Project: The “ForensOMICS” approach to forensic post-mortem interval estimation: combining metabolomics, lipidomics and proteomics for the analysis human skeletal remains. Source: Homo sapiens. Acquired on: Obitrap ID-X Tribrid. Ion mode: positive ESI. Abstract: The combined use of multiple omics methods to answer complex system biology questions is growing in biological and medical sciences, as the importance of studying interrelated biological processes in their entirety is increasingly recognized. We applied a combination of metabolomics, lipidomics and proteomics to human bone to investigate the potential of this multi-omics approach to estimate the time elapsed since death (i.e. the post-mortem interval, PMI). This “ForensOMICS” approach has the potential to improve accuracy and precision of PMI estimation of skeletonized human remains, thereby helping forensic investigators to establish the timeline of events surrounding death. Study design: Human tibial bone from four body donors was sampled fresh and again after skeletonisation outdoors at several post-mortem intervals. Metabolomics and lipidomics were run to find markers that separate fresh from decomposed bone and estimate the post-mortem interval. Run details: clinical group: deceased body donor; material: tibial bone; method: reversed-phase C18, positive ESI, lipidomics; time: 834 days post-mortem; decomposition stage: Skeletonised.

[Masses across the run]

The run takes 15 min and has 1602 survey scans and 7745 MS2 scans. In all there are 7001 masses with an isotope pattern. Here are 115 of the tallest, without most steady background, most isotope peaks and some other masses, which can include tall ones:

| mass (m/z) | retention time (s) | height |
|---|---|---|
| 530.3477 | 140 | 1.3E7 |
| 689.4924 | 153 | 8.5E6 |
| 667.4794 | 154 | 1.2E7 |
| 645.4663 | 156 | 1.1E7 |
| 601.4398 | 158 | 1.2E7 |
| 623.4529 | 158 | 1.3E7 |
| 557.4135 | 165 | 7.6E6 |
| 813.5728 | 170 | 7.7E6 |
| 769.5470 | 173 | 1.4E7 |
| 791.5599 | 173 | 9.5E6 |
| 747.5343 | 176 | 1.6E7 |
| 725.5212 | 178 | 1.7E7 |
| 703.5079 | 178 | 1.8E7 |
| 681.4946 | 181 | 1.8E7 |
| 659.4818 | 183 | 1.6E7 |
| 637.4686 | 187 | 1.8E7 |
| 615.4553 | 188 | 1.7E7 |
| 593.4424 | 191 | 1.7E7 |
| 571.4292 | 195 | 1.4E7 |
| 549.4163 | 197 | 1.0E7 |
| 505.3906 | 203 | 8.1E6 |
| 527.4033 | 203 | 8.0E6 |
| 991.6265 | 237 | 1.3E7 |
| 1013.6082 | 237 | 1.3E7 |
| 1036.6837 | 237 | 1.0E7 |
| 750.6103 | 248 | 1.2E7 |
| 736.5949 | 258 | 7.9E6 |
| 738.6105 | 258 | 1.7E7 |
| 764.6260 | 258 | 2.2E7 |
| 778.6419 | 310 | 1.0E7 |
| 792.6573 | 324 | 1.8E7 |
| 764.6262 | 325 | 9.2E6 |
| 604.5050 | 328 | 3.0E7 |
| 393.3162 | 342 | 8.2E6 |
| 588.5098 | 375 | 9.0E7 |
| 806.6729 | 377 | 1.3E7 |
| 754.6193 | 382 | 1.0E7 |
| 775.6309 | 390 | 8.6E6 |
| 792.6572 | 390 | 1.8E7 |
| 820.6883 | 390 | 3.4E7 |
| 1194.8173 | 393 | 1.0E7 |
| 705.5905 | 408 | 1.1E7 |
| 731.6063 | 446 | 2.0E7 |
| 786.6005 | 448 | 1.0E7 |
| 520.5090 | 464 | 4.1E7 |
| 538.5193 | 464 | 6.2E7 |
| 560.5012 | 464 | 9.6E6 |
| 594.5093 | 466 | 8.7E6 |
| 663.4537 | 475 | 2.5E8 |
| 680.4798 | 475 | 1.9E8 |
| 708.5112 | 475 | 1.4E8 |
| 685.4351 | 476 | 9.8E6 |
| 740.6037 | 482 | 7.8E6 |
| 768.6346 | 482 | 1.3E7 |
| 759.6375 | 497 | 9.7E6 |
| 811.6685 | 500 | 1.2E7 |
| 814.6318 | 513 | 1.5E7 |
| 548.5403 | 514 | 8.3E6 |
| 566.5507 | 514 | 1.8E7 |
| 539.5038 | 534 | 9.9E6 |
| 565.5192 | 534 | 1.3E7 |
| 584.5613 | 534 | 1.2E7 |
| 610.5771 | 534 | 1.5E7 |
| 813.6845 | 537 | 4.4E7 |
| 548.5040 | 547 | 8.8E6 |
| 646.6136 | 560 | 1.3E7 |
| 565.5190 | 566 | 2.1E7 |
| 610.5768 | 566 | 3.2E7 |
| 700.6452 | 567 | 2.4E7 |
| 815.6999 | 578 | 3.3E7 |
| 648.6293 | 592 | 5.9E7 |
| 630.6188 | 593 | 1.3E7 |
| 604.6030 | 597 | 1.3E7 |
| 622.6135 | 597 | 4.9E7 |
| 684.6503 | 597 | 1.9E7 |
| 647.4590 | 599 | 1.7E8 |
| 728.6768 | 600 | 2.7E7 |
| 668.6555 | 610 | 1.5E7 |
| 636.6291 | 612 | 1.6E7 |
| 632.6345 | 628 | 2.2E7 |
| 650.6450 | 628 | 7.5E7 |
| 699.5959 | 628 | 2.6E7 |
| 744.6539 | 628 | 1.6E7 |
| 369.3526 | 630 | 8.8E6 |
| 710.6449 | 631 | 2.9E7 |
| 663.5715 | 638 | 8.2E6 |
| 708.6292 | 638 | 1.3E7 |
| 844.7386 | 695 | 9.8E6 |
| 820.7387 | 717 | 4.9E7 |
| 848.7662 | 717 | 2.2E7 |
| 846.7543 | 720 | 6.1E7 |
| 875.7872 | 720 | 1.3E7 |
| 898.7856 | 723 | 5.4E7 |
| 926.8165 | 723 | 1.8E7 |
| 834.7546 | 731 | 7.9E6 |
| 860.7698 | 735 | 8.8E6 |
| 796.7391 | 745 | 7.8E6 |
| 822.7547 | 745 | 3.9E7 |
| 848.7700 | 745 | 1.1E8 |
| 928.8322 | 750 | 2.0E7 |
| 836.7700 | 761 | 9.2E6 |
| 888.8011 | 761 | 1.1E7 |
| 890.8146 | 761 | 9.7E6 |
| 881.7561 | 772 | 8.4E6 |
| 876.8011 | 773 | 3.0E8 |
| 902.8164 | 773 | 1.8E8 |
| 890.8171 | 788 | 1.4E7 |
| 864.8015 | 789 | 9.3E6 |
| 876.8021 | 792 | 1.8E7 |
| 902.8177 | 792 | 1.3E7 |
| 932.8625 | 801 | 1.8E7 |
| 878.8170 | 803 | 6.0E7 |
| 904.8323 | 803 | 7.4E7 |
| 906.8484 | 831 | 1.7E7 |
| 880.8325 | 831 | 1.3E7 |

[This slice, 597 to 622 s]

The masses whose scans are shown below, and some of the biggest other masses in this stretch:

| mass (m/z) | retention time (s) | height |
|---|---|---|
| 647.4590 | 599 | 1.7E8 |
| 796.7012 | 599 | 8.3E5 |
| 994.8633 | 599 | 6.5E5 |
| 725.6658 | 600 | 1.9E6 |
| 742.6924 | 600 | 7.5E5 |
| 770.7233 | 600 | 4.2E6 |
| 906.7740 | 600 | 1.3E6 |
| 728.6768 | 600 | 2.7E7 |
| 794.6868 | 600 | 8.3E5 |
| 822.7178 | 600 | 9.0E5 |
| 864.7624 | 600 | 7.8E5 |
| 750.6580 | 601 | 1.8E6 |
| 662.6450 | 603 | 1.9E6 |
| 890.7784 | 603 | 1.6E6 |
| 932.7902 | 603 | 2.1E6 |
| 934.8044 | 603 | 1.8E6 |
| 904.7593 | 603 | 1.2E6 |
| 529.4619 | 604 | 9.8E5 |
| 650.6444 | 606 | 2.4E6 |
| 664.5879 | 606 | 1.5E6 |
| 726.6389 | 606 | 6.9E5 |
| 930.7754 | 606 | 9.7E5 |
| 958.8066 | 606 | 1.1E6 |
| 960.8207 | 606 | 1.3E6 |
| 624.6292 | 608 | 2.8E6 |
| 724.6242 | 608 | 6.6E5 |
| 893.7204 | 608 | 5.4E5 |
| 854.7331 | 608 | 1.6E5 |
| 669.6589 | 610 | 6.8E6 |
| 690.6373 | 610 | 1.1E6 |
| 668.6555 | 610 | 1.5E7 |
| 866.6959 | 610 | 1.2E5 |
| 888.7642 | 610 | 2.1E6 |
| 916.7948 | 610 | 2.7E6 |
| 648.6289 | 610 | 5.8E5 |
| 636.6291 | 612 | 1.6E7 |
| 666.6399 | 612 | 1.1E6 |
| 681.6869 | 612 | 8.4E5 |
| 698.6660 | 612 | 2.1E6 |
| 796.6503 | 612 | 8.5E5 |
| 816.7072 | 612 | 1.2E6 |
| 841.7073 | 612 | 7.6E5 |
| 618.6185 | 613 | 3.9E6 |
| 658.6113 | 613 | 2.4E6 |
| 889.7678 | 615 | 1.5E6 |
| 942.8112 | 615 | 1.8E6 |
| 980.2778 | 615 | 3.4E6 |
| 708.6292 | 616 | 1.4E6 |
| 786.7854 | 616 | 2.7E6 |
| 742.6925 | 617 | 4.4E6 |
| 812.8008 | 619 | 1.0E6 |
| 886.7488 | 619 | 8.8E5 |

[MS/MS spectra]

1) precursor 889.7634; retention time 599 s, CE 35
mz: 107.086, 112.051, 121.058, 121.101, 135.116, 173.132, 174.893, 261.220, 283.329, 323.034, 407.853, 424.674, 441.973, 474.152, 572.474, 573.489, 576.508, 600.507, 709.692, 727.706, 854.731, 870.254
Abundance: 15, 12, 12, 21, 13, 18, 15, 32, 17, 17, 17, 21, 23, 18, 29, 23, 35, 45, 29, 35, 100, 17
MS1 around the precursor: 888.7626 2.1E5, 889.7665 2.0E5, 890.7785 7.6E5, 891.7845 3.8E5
Small ions: 173.132 C13H17+, 135.116 C10H15+, 121.101 C9H13+, 107.086 C8H11+.

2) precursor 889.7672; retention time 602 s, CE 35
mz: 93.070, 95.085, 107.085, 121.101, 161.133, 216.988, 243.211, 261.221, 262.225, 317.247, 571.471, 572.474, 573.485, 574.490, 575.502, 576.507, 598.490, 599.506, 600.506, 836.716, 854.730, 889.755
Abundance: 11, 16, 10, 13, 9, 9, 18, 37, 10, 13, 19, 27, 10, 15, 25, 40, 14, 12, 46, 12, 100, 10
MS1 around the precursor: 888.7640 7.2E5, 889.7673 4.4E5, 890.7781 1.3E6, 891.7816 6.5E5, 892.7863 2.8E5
The ion is C55H102NO7+. The selected precursor is its M+1 isotope peak.

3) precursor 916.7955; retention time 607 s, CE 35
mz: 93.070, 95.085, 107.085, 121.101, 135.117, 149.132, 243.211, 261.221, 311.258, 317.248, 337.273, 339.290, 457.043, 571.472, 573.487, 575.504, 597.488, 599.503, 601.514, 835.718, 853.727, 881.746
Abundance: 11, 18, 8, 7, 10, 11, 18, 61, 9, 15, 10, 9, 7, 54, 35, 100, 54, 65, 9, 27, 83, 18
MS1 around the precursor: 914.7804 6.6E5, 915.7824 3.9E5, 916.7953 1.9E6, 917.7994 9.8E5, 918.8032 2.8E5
Ion C57H106NO7+, likely [M+NH4]+ of C57H102O7; structure open. Estimated probability 0.87. Likely class: Glycerolipids.
Peaks: 93.070 = C7H9+; 95.085 = C7H11+; 107.085 = C8H11+; 121.101 = C9H13+; 135.117 = C10H15+; 149.132 = C11H17+; 243.211 = C18H27+; 261.221 = C18H29O+; 311.258 = C19H35O3+; 317.248 = C21H33O2+; 337.273 = C21H37O3+; 339.290 = C21H39O3+; 571.472 = C37H63O4+; 573.487 = C37H65O4+; 575.504 = C37H67O4+; 599.503 = C39H67O4+; 835.718 = C55H95O5+; 853.727 = C55H97O6+

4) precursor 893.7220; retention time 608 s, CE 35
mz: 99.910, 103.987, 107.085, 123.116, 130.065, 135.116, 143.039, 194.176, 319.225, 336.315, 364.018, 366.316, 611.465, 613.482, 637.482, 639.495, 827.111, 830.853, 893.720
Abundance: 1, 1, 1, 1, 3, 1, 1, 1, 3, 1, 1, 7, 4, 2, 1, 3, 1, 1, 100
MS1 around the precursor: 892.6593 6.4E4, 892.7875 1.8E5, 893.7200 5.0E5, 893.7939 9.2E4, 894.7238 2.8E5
Tentative composition C55H98NaO7+. This scan alone may not settle the call.

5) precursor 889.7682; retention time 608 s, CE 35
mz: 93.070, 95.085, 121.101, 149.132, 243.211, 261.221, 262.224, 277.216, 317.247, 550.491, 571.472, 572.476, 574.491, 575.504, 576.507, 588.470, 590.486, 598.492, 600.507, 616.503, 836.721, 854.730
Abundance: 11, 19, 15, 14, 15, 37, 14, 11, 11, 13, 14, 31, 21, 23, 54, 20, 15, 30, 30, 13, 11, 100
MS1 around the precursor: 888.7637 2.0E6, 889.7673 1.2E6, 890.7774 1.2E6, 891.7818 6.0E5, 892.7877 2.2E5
The ion is C55H102NO7+. The selected precursor is its M+1 isotope peak.

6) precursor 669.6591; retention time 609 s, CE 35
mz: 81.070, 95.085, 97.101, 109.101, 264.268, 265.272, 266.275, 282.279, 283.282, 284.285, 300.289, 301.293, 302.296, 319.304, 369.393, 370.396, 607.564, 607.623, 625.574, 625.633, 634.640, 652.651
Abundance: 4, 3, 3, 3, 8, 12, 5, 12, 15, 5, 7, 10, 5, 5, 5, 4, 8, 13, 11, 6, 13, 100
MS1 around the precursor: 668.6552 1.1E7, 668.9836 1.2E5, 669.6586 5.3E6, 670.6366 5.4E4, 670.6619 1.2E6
The ion is C42H86NO4+. The selected precursor is its M+1 isotope peak.

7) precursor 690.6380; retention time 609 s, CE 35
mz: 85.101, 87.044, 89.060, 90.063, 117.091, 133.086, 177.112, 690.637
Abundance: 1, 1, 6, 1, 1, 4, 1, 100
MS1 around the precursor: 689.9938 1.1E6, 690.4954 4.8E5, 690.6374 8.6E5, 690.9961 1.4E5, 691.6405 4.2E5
Probably Cer 42:0;O3, C42H85NO4, as [M+Na]+. This ion alone may not settle the call. Estimated probability 0.81. The spectrum may be mixed.
Peaks: 85.101 = C6H13+; 87.044 = C4H7O2+; 117.091 = C6H13O2+; 690.637 = C42H85NNaO4+ precursor

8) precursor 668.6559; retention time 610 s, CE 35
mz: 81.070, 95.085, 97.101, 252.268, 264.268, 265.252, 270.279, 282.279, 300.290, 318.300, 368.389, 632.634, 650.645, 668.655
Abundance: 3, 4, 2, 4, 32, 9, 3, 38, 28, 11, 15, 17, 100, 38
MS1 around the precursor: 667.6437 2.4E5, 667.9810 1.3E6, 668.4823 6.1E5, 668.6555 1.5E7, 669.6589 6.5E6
Comes out with scan 7, and the two masses fit one molecule, C42H85NO4, as [M+Na]+ there and [M+H]+ here. Probably Cer 42:0;O3, C42H85NO4, as [M+H]+. Estimated probability 0.72.
Peaks: 95.085 = C7H11+; 264.268 = C18H34N+; 265.252 = C18H33O+; 282.279 = C18H36NO+; 300.290 = C18H38NO2+; 318.300 = C18H40NO3+; 368.389 = C24H50NO+; 632.634 = C42H82NO2+ (loss of 2 H2O); 650.645 = C42H84NO3+ (loss of H2O); 668.655 = C42H86NO4+ precursor

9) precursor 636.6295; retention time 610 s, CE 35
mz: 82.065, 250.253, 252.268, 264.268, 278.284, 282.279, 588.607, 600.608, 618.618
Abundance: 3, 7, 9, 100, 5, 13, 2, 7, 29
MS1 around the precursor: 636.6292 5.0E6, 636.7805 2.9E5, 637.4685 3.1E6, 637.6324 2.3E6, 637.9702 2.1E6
Cer 18:1;O2/23:0, C41H81NO3, [M+H]+; ceramide by its class-specific fragments.
Peaks: 250.253 = C17H32N+; 252.268 = C17H34N+; 264.268 = C18H34N+; 278.284 = C19H36N+; 282.279 = C18H36NO+; 600.608 = C41H78NO+ (loss of 2 H2O); 618.618 = C41H80NO2+ (loss of H2O)

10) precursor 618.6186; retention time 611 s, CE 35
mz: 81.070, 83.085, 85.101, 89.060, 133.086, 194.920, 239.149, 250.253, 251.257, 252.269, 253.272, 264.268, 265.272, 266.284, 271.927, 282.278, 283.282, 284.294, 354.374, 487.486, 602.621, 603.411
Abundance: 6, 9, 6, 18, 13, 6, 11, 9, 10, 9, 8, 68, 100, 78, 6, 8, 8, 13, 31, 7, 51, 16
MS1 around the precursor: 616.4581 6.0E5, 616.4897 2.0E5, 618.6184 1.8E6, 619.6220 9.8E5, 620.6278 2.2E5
Comes out with scan 9, and together they fit one molecule, C41H81NO3, as [M+H]+ there and [M+H-H2O]+ here. That would make the ion C41H80NO2+.
Peaks: 81.070 = C6H9+; 83.085 = C6H11+; 85.101 = C6H13+; 250.253 = C17H32N+; 252.269 = C17H34N+; 264.268 = C18H34N+; 266.284 = C18H36N+; 282.278 = C18H36NO+; 284.294 = C18H38NO+; 354.374 = C23H48NO+; 487.486 = C34H63O+

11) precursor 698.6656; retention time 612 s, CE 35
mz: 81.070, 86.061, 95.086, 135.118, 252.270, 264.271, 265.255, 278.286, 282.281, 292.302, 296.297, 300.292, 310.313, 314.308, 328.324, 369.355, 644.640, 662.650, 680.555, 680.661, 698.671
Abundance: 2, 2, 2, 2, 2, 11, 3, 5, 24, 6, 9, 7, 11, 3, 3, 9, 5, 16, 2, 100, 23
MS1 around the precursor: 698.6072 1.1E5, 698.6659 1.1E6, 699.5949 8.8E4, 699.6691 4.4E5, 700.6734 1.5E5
Tentative composition C43H88NO5+. This scan alone may not settle the call.

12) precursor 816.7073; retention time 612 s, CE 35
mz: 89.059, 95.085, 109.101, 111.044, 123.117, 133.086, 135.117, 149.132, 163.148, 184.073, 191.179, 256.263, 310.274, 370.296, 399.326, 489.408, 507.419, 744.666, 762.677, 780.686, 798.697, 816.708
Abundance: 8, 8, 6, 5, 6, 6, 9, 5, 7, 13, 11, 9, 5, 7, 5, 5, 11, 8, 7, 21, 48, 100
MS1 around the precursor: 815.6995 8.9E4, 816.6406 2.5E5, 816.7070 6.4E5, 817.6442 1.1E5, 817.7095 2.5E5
Tentative composition C51H94NO6+. Estimated probability 0.72.
Peaks: 95.085 = C7H11+; 109.101 = C8H13+; 111.044 = C6H7O2+; 123.117 = C9H15+; 135.117 = C10H15+; 149.132 = C11H17+; 163.148 = C12H19+; 191.179 = C14H23+; 256.263 = C16H34NO+; 310.274 = C19H36NO2+; 370.296 = C21H40NO4+; 399.326 = C27H43O2+; 744.666 = C51H86NO2+; 762.677 = C51H88NO3+ (loss of 3 H2O); 780.686 = C51H90NO4+ (loss of 2 H2O); 798.697 = C51H92NO5+ (loss of H2O); 816.708 = C51H94NO6+ precursor

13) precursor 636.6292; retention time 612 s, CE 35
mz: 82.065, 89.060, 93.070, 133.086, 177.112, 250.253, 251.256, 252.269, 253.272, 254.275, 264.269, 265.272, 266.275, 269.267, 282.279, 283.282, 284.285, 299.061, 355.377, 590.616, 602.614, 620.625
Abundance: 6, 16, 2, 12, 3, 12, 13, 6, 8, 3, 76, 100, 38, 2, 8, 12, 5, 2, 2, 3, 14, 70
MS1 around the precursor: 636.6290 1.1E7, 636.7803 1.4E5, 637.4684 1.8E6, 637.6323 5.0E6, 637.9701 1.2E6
ceramide; Cer 18:1;O2/23:0; C41H81NO3; [M+H]+.
Peaks: 82.065 = C5H8N+; 250.253 = C17H32N+; 252.269 = C17H34N+; 264.269 = C18H34N+; 282.279 = C18H36NO+

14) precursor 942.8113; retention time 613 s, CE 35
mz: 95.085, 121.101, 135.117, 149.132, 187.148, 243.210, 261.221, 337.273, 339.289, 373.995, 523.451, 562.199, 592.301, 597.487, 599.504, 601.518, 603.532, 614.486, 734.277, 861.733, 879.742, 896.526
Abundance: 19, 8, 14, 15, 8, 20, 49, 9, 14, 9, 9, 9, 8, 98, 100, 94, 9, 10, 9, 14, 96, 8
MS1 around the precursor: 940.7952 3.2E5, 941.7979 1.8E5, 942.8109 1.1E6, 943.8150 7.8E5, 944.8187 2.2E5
Ion C59H108NO7+, likely [M+NH4]+ of C59H104O7; structure open. Estimated probability 0.80.
Peaks: 95.085 = C7H11+; 121.101 = C9H13+; 135.117 = C10H15+; 149.132 = C11H17+; 187.148 = C14H19+; 243.210 = C18H27+; 261.221 = C18H29O+; 337.273 = C21H37O3+; 339.289 = C21H39O3+; 523.451 = C36H59O2+; 597.487 = C39H65O4+; 599.504 = C39H67O4+; 601.518 = C39H69O4+; 603.532 = C39H71O4+; 861.733 = C57H97O5+; 879.742 = C57H99O6+

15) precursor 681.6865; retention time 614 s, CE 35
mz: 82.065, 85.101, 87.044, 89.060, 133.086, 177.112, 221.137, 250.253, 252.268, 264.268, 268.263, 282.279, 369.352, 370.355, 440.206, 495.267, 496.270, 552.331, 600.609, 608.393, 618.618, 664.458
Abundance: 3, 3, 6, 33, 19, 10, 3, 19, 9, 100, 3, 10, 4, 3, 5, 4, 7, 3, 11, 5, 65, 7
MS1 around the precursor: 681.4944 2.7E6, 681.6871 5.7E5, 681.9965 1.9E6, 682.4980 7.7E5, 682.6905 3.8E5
Probably Cer 43:1;O2, C43H85NO3, as [M+NH4]+. Estimated probability 0.83. The spectrum may be mixed.
Peaks: 87.044 = C4H7O2+; 250.253 = C17H32N+; 252.268 = C17H34N+; 264.268 = C18H34N+; 282.279 = C18H36NO+; 600.609 = C41H78NO+; 618.618 = C41H80NO2+

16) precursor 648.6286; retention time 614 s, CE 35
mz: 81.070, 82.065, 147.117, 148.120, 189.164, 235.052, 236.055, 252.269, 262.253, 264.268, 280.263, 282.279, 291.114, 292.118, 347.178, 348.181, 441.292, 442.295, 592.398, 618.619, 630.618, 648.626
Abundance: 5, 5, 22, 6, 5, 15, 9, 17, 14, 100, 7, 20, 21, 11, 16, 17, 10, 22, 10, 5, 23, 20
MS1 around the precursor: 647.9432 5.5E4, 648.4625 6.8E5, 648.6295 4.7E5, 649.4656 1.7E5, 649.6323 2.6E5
Ion C42H82NO3+, likely [M+H]+ of C42H81NO3; structure open. Estimated probability 0.96. Likely class: Sphingolipids.
Peaks: 81.070 = C6H9+; 82.065 = C5H8N+; 147.117 = C11H15+; 189.164 = C14H21+; 252.269 = C17H34N+; 262.253 = C18H32N+; 264.268 = C18H34N+; 280.263 = C18H34NO+; 282.279 = C18H36NO+; 618.619 = C41H80NO2+ (loss of CH2O); 630.618 = C42H80NO2+ (loss of H2O); 648.626 = C42H82NO3+ precursor

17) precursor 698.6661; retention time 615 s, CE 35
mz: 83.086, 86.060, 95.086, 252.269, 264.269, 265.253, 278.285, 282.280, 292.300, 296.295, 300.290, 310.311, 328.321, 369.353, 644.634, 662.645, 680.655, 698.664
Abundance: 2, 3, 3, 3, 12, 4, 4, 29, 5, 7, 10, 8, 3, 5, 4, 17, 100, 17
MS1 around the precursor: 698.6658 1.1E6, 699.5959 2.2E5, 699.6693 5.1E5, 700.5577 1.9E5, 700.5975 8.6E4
Ion C43H88NO5+, likely [M+H]+ of C43H87NO5; structure open. Estimated probability 0.96.
Peaks: 264.269 = C18H34N+; 278.285 = C19H36N+; 282.280 = C18H36NO+; 292.300 = C20H38N+; 296.295 = C19H38NO+; 300.290 = C18H38NO2+; 310.311 = C20H40NO+; 369.353 = C27H45+; 644.634 = C43H82NO2+ (loss of 3 H2O); 662.645 = C43H84NO3+ (loss of 2 H2O); 680.655 = C43H86NO4+ (loss of H2O); 698.664 = C43H88NO5+ precursor

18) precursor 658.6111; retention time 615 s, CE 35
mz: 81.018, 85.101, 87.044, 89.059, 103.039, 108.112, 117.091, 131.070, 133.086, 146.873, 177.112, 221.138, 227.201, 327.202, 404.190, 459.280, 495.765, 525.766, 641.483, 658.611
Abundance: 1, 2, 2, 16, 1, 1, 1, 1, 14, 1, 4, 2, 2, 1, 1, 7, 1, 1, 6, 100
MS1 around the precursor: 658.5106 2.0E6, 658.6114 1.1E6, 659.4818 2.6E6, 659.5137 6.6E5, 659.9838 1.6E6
Comes out with scan 9, and together they fit one molecule, C41H81NO3, as [M+H]+ there and [M+Na]+ here. Lipid Cer 41:1;O2 (C41H81NO3, [M+Na]+); chains and positions are not fixed. This ion alone may not settle the call. Estimated probability 0.93.
Peaks: 85.101 = C6H13+; 87.044 = C4H7O2+; 103.039 = C4H7O3+; 117.091 = C6H13O2+; 131.070 = C6H11O3+; 227.201 = C14H27O2+; 658.611 = C41H81NNaO3+ precursor

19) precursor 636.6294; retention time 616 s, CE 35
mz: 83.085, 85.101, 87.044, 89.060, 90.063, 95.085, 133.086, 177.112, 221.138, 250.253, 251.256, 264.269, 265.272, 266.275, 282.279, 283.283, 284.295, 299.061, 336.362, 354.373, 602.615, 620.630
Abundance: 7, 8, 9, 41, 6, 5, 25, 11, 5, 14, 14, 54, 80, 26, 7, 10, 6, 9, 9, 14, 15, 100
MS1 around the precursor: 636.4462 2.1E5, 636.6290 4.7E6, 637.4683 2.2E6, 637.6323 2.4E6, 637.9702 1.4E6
Level 3: Cer 18:1;O2/23:0 | C41H81NO3 | [M+H]+. Double-bond positions are not determined.
Peaks: 83.085 = C6H11+; 85.101 = C6H13+; 87.044 = C4H7O2+; 95.085 = C7H11+; 250.253 = C17H32N+; 264.269 = C18H34N+; 282.279 = C18H36NO+; 284.295 = C18H38NO+; 336.362 = C23H46N+; 354.373 = C23H48NO+

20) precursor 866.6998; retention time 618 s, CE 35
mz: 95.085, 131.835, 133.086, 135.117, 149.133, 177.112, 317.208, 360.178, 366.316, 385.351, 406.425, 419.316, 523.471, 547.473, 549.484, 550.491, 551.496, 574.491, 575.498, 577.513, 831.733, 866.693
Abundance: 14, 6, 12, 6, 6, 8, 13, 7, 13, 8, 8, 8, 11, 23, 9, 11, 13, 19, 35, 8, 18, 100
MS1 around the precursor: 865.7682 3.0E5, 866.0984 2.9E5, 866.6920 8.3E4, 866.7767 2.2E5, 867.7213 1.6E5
Small ions: 149.133 C11H17+, 135.117 C10H15+, 95.085 C7H11+. The spectrum may be mixed.

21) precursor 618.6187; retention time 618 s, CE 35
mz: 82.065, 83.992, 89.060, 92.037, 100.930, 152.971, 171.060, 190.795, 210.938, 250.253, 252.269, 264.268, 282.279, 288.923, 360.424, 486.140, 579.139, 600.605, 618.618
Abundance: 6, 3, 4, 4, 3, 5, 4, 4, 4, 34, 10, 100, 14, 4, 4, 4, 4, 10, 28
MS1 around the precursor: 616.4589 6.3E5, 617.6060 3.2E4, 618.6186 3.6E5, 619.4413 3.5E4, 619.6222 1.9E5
Comes out with scan 9, and together they fit one molecule, C41H81NO3, as [M+H]+ there and [M+H-H2O]+ here. The ion is then C41H80NO2+.
Peaks: 82.065 = C5H8N+; 250.253 = C17H32N+; 252.269 = C17H34N+; 264.268 = C18H34N+; 282.279 = C18H36NO+; 600.605 = C41H78NO+ (loss of H2O); 618.618 = C41H80NO2+ precursor

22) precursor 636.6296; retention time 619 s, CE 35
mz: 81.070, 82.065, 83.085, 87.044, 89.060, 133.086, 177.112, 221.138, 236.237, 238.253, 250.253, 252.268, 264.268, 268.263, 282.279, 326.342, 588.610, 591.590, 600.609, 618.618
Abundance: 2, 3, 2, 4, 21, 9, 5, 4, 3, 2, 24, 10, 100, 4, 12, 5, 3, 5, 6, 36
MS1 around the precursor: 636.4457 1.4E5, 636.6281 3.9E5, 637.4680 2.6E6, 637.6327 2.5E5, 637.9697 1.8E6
Ion C41H82NO3+, likely [M+H]+ of C41H81NO3; structure open. Estimated probability 0.96. Likely class: Sphingolipids.
Peaks: 87.044 = C4H7O2+; 250.253 = C17H32N+; 252.268 = C17H34N+; 264.268 = C18H34N+; 282.279 = C18H36NO+; 326.342 = C21H44NO+; 600.609 = C41H78NO+ (loss of 2 H2O); 618.618 = C41H80NO2+ (loss of H2O)

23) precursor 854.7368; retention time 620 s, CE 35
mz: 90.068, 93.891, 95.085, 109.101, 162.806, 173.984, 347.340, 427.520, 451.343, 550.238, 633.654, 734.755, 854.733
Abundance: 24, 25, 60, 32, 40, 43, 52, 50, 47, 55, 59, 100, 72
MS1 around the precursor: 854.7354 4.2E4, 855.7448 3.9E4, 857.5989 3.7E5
Small ions: 109.101 C8H13+, 95.085 C7H11+.

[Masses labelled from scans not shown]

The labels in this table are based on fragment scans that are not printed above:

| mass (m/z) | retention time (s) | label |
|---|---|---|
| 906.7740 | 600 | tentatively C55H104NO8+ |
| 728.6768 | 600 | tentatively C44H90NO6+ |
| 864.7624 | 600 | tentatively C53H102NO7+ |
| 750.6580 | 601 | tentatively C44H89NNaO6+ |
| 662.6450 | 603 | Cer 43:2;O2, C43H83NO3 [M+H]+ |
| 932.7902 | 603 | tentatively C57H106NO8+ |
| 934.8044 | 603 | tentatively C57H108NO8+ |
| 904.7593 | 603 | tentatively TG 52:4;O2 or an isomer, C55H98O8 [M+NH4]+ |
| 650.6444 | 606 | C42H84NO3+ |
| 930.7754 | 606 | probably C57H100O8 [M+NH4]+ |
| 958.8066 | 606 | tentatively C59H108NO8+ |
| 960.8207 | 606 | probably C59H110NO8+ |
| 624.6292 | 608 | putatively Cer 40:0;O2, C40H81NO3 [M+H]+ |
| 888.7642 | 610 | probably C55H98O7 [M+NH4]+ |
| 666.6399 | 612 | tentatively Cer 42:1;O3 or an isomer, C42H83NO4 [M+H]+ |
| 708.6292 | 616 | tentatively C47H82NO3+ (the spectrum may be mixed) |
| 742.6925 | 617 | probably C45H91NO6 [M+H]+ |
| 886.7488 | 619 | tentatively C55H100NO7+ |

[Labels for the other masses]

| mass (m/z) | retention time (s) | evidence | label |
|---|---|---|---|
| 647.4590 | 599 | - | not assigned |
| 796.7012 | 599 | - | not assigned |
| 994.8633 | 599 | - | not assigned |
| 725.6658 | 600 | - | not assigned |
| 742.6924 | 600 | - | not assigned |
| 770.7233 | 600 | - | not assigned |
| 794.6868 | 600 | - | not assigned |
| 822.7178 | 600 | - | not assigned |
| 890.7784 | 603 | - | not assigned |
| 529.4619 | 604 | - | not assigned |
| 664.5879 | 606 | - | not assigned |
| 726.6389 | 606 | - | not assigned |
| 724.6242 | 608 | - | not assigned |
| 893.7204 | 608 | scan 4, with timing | probably [M+Na]+ of the molecule that gives 888.7642 (C55H98O7) |
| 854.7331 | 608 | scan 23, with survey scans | probably an isotope peak of 853.7281 |
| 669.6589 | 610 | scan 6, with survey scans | probably an isotope peak of 668.6555 |
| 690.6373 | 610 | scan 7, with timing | probably [M+Na]+ of the molecule that gives 668.6555 (likely Cer 42:0;O3) |
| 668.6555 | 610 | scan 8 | likely Cer 42:0;O3, C42H85NO4 [M+H]+ |
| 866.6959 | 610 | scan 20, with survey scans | probably an isotope peak of 865.6891 |
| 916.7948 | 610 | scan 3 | probably C57H102O7 [M+NH4]+ |
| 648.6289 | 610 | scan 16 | probably C42H81NO3 [M+H]+ |
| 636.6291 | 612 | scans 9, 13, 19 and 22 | Cer 18:1;O2/23:0, C41H81NO3 [M+H]+ |
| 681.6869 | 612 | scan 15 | likely Cer 43:1;O2, C43H85NO3 [M+NH4]+ (the spectrum may be mixed) |
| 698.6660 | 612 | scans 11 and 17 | probably C43H87NO5 [M+H]+ |
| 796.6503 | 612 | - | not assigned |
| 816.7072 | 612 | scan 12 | tentatively C51H94NO6+ |
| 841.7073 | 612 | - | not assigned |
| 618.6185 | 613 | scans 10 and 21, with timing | probably [M+H-H2O]+ of the molecule that gives 636.6291 (Cer 18:1;O2/23:0) |
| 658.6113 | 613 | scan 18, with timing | probably [M+Na]+ of the molecule that gives 636.6291 (Cer 18:1;O2/23:0) |
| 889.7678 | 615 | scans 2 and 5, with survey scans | probably an isotope peak of 888.7642 |
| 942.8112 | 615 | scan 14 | probably C59H104O7 [M+NH4]+ |
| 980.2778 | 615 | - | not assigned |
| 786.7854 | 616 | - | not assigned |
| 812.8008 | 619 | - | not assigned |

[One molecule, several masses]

- At 610 s, 2 masses probably come from one molecule, likely Cer 42:0;O3 (C42H85NO4): 668.6555 [M+H]+ and 690.6373 [M+Na]+.
- At 610 s, 2 masses probably come from one molecule, C55H98O7: 888.7642 [M+NH4]+ and 893.7204 [M+Na]+.
- At 612 s, 3 masses probably come from one molecule, Cer 18:1;O2/23:0 (C41H81NO3): 636.6291 [M+H]+, 658.6113 [M+Na]+ and 618.6185 [M+H-H2O]+.